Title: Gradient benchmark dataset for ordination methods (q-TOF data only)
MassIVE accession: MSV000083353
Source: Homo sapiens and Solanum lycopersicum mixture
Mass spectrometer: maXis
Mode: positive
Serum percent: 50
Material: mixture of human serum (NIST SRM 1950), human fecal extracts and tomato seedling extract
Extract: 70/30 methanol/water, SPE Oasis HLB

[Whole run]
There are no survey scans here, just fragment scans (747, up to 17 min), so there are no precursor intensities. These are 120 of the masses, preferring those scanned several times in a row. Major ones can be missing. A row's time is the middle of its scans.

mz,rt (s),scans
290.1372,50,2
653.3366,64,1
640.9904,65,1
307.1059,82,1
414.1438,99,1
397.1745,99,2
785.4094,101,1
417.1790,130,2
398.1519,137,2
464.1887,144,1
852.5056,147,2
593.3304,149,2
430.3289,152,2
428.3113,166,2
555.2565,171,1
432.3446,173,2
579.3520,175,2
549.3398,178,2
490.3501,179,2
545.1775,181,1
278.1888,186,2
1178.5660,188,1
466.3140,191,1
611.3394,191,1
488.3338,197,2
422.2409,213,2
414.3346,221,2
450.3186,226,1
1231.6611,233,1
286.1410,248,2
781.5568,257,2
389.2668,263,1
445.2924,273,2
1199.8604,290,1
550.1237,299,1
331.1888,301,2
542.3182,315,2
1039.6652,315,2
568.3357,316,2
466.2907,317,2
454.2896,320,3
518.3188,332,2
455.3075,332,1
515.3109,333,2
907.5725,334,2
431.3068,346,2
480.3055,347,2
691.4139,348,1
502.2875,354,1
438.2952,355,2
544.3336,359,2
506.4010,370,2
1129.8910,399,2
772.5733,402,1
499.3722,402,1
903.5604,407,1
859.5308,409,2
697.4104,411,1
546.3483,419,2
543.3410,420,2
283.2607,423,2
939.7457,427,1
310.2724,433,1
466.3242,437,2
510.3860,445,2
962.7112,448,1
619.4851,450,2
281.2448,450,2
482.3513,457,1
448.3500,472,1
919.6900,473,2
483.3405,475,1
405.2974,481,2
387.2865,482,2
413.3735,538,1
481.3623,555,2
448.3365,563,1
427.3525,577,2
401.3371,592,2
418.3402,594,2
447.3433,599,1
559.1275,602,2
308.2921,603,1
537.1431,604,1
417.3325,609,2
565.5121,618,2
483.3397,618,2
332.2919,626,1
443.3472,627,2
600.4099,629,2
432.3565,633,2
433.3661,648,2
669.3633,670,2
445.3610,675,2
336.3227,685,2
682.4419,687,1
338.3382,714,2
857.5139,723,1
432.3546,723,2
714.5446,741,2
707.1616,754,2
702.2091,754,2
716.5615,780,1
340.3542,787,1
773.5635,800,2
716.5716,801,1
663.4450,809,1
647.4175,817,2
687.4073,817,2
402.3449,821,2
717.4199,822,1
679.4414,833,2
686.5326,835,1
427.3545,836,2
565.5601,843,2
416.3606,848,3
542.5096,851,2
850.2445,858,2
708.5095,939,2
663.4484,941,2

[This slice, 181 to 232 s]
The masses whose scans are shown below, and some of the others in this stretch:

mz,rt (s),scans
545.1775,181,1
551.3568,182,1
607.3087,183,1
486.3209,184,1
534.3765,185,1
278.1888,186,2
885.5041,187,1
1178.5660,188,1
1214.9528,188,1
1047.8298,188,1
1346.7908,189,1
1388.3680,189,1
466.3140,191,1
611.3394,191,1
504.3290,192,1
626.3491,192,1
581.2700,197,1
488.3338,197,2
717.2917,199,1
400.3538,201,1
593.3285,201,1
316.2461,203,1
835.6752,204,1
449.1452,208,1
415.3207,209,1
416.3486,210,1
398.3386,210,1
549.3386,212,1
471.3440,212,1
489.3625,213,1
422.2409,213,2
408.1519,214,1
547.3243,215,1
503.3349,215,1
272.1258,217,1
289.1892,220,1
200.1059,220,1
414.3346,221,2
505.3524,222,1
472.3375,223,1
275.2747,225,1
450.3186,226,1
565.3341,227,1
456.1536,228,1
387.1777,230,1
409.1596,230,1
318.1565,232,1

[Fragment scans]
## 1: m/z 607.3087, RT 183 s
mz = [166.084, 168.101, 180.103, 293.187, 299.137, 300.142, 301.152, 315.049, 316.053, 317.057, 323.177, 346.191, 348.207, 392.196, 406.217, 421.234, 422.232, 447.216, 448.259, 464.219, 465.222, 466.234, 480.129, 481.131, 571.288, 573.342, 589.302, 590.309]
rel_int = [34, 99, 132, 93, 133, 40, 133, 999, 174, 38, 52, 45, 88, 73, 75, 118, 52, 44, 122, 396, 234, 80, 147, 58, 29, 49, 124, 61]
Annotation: Ion C33H43N4O7+, likely [M+H]+ of C33H42N4O7; structure open. This scan alone may not settle the call.
Annotated peaks: 589.302 C33H41N4O6+ | 465.222 C26H31N3O5+• | 464.219 C31H30NO3+ | 448.259 C27H34N3O3+ | 447.216 C28H31O5+ | 422.232 C26H32NO4+ | 392.196 C23H26N3O3+ | 348.207 C22H26N3O+ | 323.177 C25H23+ | 301.152 C17H21N2O3+ | 299.137 C17H19N2O3+ | 168.101 C9H14NO2+

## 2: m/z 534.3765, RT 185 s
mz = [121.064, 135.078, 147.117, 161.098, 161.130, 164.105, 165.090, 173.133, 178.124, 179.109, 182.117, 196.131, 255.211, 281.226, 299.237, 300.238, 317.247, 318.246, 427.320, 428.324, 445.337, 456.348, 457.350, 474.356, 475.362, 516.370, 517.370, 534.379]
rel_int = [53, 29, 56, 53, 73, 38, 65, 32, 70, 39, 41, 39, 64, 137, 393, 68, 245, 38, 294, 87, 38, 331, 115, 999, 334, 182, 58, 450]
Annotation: Ion C31H52NO6+, likely [M+H]+ of C31H51NO6; structure open.
Annotated peaks: 534.379 C31H52NO6+ (precursor) | 474.356 C29H48NO4+ | 427.320 C28H43O3+ | 317.247 C21H33O2+ | 299.237 C21H31O+ | 281.226 C21H29+ | 255.211 C19H27+ | 182.117 C10H16NO2+ | 165.090 C10H13O2+ | 147.117 C11H15+ | 121.064 C8H9O+

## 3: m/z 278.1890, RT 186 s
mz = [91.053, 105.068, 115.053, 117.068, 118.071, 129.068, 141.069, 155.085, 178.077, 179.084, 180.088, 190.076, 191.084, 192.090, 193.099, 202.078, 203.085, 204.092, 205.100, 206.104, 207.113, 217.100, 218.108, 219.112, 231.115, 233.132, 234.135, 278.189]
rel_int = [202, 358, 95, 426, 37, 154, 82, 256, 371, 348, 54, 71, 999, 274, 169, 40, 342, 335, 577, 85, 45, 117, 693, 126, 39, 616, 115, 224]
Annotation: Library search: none. Candidate ion formulas, none certain: C20H24N+ 0.88. Top candidate: [M+H]+ of C20H23N. Under C20H24N+: assigned product ions: 233.132 C18H17+, 205.100 C16H13+, 191.084 C15H11+, 155.085 C12H11+, 141.069 C11H9+, 115.053 C9H7+. Precursor loses C2H7N to 233.132.

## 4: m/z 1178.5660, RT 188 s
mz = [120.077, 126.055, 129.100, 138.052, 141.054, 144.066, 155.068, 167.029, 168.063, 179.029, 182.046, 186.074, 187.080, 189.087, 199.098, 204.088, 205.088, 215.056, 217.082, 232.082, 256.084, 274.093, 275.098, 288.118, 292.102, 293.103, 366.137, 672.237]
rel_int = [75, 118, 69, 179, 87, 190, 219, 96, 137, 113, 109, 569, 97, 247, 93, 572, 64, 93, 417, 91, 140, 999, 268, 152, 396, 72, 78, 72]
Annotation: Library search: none. No formula scored well. Small ions: 141.054 C7H9O3+, 126.055 C6H8NO2+.

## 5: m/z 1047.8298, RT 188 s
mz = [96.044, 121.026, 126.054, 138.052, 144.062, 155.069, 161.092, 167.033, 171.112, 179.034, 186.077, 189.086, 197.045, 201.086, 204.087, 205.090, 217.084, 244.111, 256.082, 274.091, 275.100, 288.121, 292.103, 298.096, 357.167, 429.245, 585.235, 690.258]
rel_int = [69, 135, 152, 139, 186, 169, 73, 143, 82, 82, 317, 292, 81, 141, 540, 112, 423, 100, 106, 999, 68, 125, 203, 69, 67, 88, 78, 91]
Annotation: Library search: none. No formula scored well. Small ions: 96.044 C5H6NO+.

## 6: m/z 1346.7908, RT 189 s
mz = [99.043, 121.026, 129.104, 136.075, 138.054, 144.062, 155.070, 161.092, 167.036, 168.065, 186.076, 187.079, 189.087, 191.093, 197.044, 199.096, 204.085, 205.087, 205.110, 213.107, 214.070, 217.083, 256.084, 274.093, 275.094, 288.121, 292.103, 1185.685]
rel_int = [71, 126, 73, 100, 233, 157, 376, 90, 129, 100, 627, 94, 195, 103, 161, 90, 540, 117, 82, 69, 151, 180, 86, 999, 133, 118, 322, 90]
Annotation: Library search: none. No formula scored well. Small ions: 168.065 C8H10NO3+, 155.070 C8H11O3+.

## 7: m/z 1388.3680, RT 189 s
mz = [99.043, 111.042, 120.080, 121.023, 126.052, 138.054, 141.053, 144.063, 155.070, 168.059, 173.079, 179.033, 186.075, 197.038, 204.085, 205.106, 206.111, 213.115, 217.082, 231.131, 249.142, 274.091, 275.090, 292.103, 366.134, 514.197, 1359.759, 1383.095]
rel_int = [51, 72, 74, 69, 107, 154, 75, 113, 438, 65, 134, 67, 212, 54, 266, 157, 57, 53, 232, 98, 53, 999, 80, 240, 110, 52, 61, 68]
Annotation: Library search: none. No formula scored well. Small ions: 138.054 C7H8NO2+, 120.080 C8H10N+.

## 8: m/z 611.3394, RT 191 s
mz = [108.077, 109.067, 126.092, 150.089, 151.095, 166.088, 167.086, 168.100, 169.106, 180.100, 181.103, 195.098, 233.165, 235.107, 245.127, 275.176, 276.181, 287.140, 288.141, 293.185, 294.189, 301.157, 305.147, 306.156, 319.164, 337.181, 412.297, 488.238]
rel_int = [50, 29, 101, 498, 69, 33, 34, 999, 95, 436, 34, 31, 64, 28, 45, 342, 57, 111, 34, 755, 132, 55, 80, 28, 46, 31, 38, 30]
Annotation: Ion C33H47N4O7+, likely [M+H]+ of C33H46N4O7; structure open.
Annotated peaks: 319.164 C17H23N2O4+ | 305.147 C16H21N2O4+ | 301.157 C22H21O+ | 293.185 C16H25N2O3+ | 287.140 C19H17N3+• | 245.127 C14H17N2O2+ | 233.165 C14H21N2O+ | 180.100 C8H12N4O+• | 168.100 C7H12N4O+• | 150.089 C7H10N4+•

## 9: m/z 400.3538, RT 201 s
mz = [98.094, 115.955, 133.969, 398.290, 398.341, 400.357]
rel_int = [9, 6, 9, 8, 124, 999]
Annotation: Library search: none. Candidate ion formulas, none certain: C27H46NO+ 0.65. Top candidate: [M+H]+ of C27H45NO.

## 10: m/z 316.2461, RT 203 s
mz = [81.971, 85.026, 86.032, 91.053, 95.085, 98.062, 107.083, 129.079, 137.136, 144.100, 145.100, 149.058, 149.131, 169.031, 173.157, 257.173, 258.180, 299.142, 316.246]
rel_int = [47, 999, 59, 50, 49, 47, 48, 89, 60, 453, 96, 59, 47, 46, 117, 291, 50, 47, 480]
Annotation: Tentative composition C17H34NO4+. This scan alone may not settle the call. Some main peaks are unassigned, so the spectrum may be mixed.

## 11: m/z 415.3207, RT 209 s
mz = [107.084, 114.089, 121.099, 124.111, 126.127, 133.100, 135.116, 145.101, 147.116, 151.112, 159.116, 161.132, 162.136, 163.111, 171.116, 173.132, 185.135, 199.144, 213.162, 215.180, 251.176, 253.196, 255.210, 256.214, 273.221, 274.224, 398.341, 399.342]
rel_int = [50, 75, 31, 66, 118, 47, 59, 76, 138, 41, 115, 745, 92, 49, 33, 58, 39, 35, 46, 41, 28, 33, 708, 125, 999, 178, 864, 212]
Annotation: Ion C27H43O3+, likely [M+H]+ of C27H42O3; structure open.
Ranked candidates for C27H42O3 [M+H]+: CC1COC23OC4CC5C6CCC7CC(O)CCC7(C)C6CCC5(C)C4C2(C)C3C1: 7% | CC1C=CC2(OC1)OC1CC3C4CCC5CC(O)CCC5(C)C4CCC3(C)C1C2C (in silico): 5% | none of these: 88%
Annotated peaks: 273.221 C19H29O+ | 255.210 C19H27+ | 215.180 C16H23+ | 173.132 C13H17+ | 163.111 C11H15O+ | 161.132 C12H17+ | 159.116 C12H15+ | 147.116 C11H15+ | 145.101 C11H13+ | 135.116 C10H15+ | 133.100 C10H13+ | 107.084 C8H11+

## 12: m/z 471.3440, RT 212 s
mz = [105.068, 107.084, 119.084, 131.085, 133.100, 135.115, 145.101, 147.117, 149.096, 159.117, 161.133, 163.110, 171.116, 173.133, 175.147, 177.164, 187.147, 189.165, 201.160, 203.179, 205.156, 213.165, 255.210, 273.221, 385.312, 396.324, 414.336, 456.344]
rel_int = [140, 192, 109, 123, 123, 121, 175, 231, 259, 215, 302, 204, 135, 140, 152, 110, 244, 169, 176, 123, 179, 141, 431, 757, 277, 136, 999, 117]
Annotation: Ion C30H47O4+, likely [M+H]+ of C30H46O4; structure open.
Ranked candidates: Gypsogenin, CC1(C)CCC2(C(=O)O)CCC3(C)C(=CCC4C5(C)CCC(O)C(C)(C=O)C5CCC43C)C2C1 as [M+H]+: 12% | Lantic acid, CC1CCC2(C(=O)O)CCC3(C)C(=CCC4C56CCC(O)(OC5)C(C)(C)C6CCC43C)C2C1C as [M+H]+: 11% | euscaphic acid, CC1CCC2(C(=O)O)CCC3(C)C(=CCC4C5(C)CC(O)C(O)C(C)(C)C5CCC43C)C2C1(C)O as [M+H-H2O]+: 8% | Lantanolic acid, CC1(C)CCC2(C(=O)O)CCC3(C)C(=CCC4C56CCC(O)(OC5)C(C)(C)C6CCC43C)C2C1 as [M+H]+: 5% | none of these: 64%
Annotated peaks: 273.221 C19H29O+ | 255.210 C19H27+ | 203.179 C15H23+ | 187.147 C14H19+ | 175.147 C13H19+ | 171.116 C13H15+ | 161.133 C12H17+ | 159.117 C12H15+ | 149.096 C10H13O+ | 147.117 C11H15+ | 145.101 C11H13+ | 133.100 C10H13+ | 131.085 C10H11+ | 119.084 C9H11+

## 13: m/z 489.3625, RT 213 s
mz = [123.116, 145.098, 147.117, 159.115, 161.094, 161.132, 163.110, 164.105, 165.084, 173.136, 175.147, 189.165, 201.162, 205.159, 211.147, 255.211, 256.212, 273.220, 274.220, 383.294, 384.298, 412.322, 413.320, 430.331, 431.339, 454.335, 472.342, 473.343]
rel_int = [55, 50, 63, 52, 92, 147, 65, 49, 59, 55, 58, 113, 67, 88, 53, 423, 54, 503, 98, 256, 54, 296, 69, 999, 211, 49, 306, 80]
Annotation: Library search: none. No formula scored well. Small ions: 161.132 C12H17+, 159.115 C12H15+, 123.116 C9H15+.

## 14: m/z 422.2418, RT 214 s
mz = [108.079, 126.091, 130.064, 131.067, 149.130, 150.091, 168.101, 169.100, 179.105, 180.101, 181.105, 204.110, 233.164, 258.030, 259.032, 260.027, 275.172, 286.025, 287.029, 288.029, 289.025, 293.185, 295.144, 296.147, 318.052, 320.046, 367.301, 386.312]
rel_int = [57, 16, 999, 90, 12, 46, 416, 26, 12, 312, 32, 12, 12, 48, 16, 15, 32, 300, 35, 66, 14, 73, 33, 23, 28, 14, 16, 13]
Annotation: Tentative composition C25H32N3O3+.
Annotated peaks: 293.185 C16H25N2O3+ | 180.101 C10H14NO2+ | 168.101 C9H14NO2+ | 150.091 C9H12NO+ | 130.064 C9H8N+

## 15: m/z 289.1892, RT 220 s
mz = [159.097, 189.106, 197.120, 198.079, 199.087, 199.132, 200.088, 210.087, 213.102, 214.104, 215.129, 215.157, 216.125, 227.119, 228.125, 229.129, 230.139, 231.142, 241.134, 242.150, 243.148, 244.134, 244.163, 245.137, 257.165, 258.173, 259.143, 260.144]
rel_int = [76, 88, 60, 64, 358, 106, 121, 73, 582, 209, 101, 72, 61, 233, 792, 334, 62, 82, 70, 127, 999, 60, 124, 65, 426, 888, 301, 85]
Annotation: Tentative composition C17H25N2O2+. This scan alone may not settle the call.
Annotated peaks: 259.143 C15H19N2O2+ | 258.173 C16H22N2O+• | 243.148 C15H19N2O+ | 228.125 C14H16N2O+• | 215.129 C14H17NO+•

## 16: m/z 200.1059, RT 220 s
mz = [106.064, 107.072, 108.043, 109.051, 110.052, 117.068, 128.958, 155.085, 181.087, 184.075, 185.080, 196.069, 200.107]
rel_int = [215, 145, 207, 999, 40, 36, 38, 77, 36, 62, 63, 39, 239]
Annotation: Composition C13H14NO+; not identified further. This scan alone may not settle the call. Some main peaks are unassigned, so the spectrum may be mixed.

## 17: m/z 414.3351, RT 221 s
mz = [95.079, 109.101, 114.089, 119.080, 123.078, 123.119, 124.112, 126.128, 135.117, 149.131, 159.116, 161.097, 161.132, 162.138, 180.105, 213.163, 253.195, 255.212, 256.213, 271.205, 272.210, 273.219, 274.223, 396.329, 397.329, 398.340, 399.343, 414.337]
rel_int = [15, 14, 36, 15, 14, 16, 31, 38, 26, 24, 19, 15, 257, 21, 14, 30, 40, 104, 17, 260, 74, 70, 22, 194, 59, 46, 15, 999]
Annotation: Likely Solasodine, CC1CCC2(NC1)OC1CC3C4CC=C5CC(O)CCC5(C)C4CCC3(C)C1C2C or a close isomer (C27H43NO2, [M+H]+).
Ranked candidates for C27H43NO2 [M+H]+: Solasodine, CC1CCC2(NC1)OC1CC3C4CC=C5CC(O)CCC5(C)C4CCC3(C)C1C2C: 29% | CC1CCC2(NC1)OC1CC3C4CCC5CCC=C(O)C5(C)C4CCC3(C)C1C2C: 6% | none of these: 65%
Annotated peaks: 414.337 C27H44NO2+ (precursor) | 273.219 C19H29O+ | 271.205 C19H27O+ | 253.195 C19H25+ | 213.163 C16H21+ | 161.132 C12H17+ | 159.116 C12H15+ | 149.131 C11H17+ | 135.117 C10H15+ | 124.112 C8H14N+ | 109.101 C8H13+

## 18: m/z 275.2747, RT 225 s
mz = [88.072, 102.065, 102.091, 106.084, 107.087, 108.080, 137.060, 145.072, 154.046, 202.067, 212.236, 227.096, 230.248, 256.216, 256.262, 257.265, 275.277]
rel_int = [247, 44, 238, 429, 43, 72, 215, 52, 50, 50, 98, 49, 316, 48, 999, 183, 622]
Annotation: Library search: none. No formula scored well.

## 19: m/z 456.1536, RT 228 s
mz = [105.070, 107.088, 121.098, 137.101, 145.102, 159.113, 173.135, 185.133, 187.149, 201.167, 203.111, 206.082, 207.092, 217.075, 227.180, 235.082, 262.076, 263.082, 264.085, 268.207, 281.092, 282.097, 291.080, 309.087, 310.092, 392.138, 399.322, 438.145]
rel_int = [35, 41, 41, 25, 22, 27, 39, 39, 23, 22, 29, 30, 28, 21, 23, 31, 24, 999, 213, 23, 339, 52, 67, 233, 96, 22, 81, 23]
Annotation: Ion C26H22N3O5+, likely [M+H]+ of C26H21N3O5; structure open.
Ranked candidates for C26H21N3O5 [M+H]+: O=C(NC(Cc1ccccc1)C(=O)O)c1cc2c([nH]c3ccccc32)c(-c2ccc(CO)o2)n1 (in silico): 21% | none of these: 79%
Annotated peaks: 309.087 C17H13N2O4+ | 281.092 C16H13N2O3+ | 263.082 C16H11N2O2+

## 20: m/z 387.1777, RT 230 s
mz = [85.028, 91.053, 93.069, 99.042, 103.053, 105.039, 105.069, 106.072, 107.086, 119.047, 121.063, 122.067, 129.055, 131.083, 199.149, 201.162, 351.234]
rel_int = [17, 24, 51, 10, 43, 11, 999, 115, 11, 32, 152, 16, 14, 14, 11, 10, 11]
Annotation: Tentatively Cc1ccc(C2OC3COC(c4ccc(C)cc4)OC3C(C(O)CO)O2)cc1 or a related isomer (C22H26O6, [M+H]+).
Ranked candidates for C22H26O6 [M+H]+: Cc1ccc(C2OC3COC(c4ccc(C)cc4)OC3C(C(O)CO)O2)cc1: 32% | Cc1ccc(C2OCC(C3OC(c4ccc(C)cc4)OC3C(O)CO)O2)cc1: 5% | Cc1ccc(C2OCC(C(O)C(O)C3COC(c4ccc(C)cc4)O3)O2)cc1: 4% | none of these: 59%
Annotated peaks: 105.069 C8H9+ | 103.053 C8H7+ | 93.069 C7H9+

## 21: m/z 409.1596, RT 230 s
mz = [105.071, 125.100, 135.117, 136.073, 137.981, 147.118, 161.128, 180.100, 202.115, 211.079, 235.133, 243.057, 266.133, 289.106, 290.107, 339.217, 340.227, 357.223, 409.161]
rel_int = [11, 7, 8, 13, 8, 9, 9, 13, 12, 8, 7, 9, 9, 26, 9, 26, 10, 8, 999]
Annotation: Appears at about the same time as scan 20, and together they fit one molecule, C22H26O6, as [M+H]+ there and [M+Na]+ here. The ion is then C22H26NaO6+.

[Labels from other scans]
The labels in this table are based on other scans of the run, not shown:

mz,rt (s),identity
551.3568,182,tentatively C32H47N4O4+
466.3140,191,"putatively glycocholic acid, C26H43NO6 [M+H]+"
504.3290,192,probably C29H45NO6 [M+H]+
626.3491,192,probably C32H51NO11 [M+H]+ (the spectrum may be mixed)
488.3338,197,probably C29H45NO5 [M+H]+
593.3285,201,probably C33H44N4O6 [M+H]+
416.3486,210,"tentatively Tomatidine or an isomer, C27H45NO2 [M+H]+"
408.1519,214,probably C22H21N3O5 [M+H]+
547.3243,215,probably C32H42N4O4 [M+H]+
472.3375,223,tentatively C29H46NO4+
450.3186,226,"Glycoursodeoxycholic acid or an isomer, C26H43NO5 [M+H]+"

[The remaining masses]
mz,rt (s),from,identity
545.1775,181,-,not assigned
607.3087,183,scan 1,probably C33H42N4O7 [M+H]+
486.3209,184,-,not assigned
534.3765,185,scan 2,probably C31H51NO6 [M+H]+
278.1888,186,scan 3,not assigned
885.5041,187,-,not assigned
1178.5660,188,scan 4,not assigned
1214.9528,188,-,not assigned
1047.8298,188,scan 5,not assigned
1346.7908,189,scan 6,not assigned
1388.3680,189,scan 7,not assigned
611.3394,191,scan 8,probably C33H46N4O7 [M+H]+
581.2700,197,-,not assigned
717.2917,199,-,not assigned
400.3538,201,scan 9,not assigned
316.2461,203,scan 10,tentatively C17H34NO4+ (the spectrum may be mixed)
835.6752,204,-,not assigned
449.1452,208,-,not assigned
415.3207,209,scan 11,probably C27H42O3 [M+H]+
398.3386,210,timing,probably [M+H-H2O]+ of the molecule that gives 416.3486 (tentatively Tomatidine or an isomer)
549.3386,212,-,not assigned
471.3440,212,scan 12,probably C30H46O4 [M+H]+
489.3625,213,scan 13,not assigned
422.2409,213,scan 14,tentatively C25H32N3O3+
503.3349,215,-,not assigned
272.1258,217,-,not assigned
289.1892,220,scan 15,tentatively C17H25N2O2+
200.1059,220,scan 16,probably C13H14NO+ (the spectrum may be mixed)
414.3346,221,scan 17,"likely Solasodine or an isomer, C27H43NO2 [M+H]+"
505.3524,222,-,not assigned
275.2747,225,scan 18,not assigned
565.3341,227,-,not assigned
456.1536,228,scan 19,probably C26H21N3O5 [M+H]+
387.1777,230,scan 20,"tentatively Cc1ccc(C2OC3COC(c4ccc(C)cc4)OC3C(C(O)CO)O2)cc1 or an isomer, C22H26O6 [M+H]+"
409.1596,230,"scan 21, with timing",probably [M+Na]+ of the molecule that gives 387.1777 (C22H26O6)
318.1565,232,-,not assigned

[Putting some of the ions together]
- At 210 s, 2 masses probably come from one molecule, tentatively Tomatidine or an isomer (C27H45NO2): 416.3486 [M+H]+ and 398.3386 [M+H-H2O]+.
- At 230 s, 2 masses probably come from one molecule, tentatively Cc1ccc(C2OC3COC(c4ccc(C)cc4)OC3C(C(O)CO)O2)cc1 or an isomer (C22H26O6): 387.1777 [M+H]+ and 409.1596 [M+Na]+.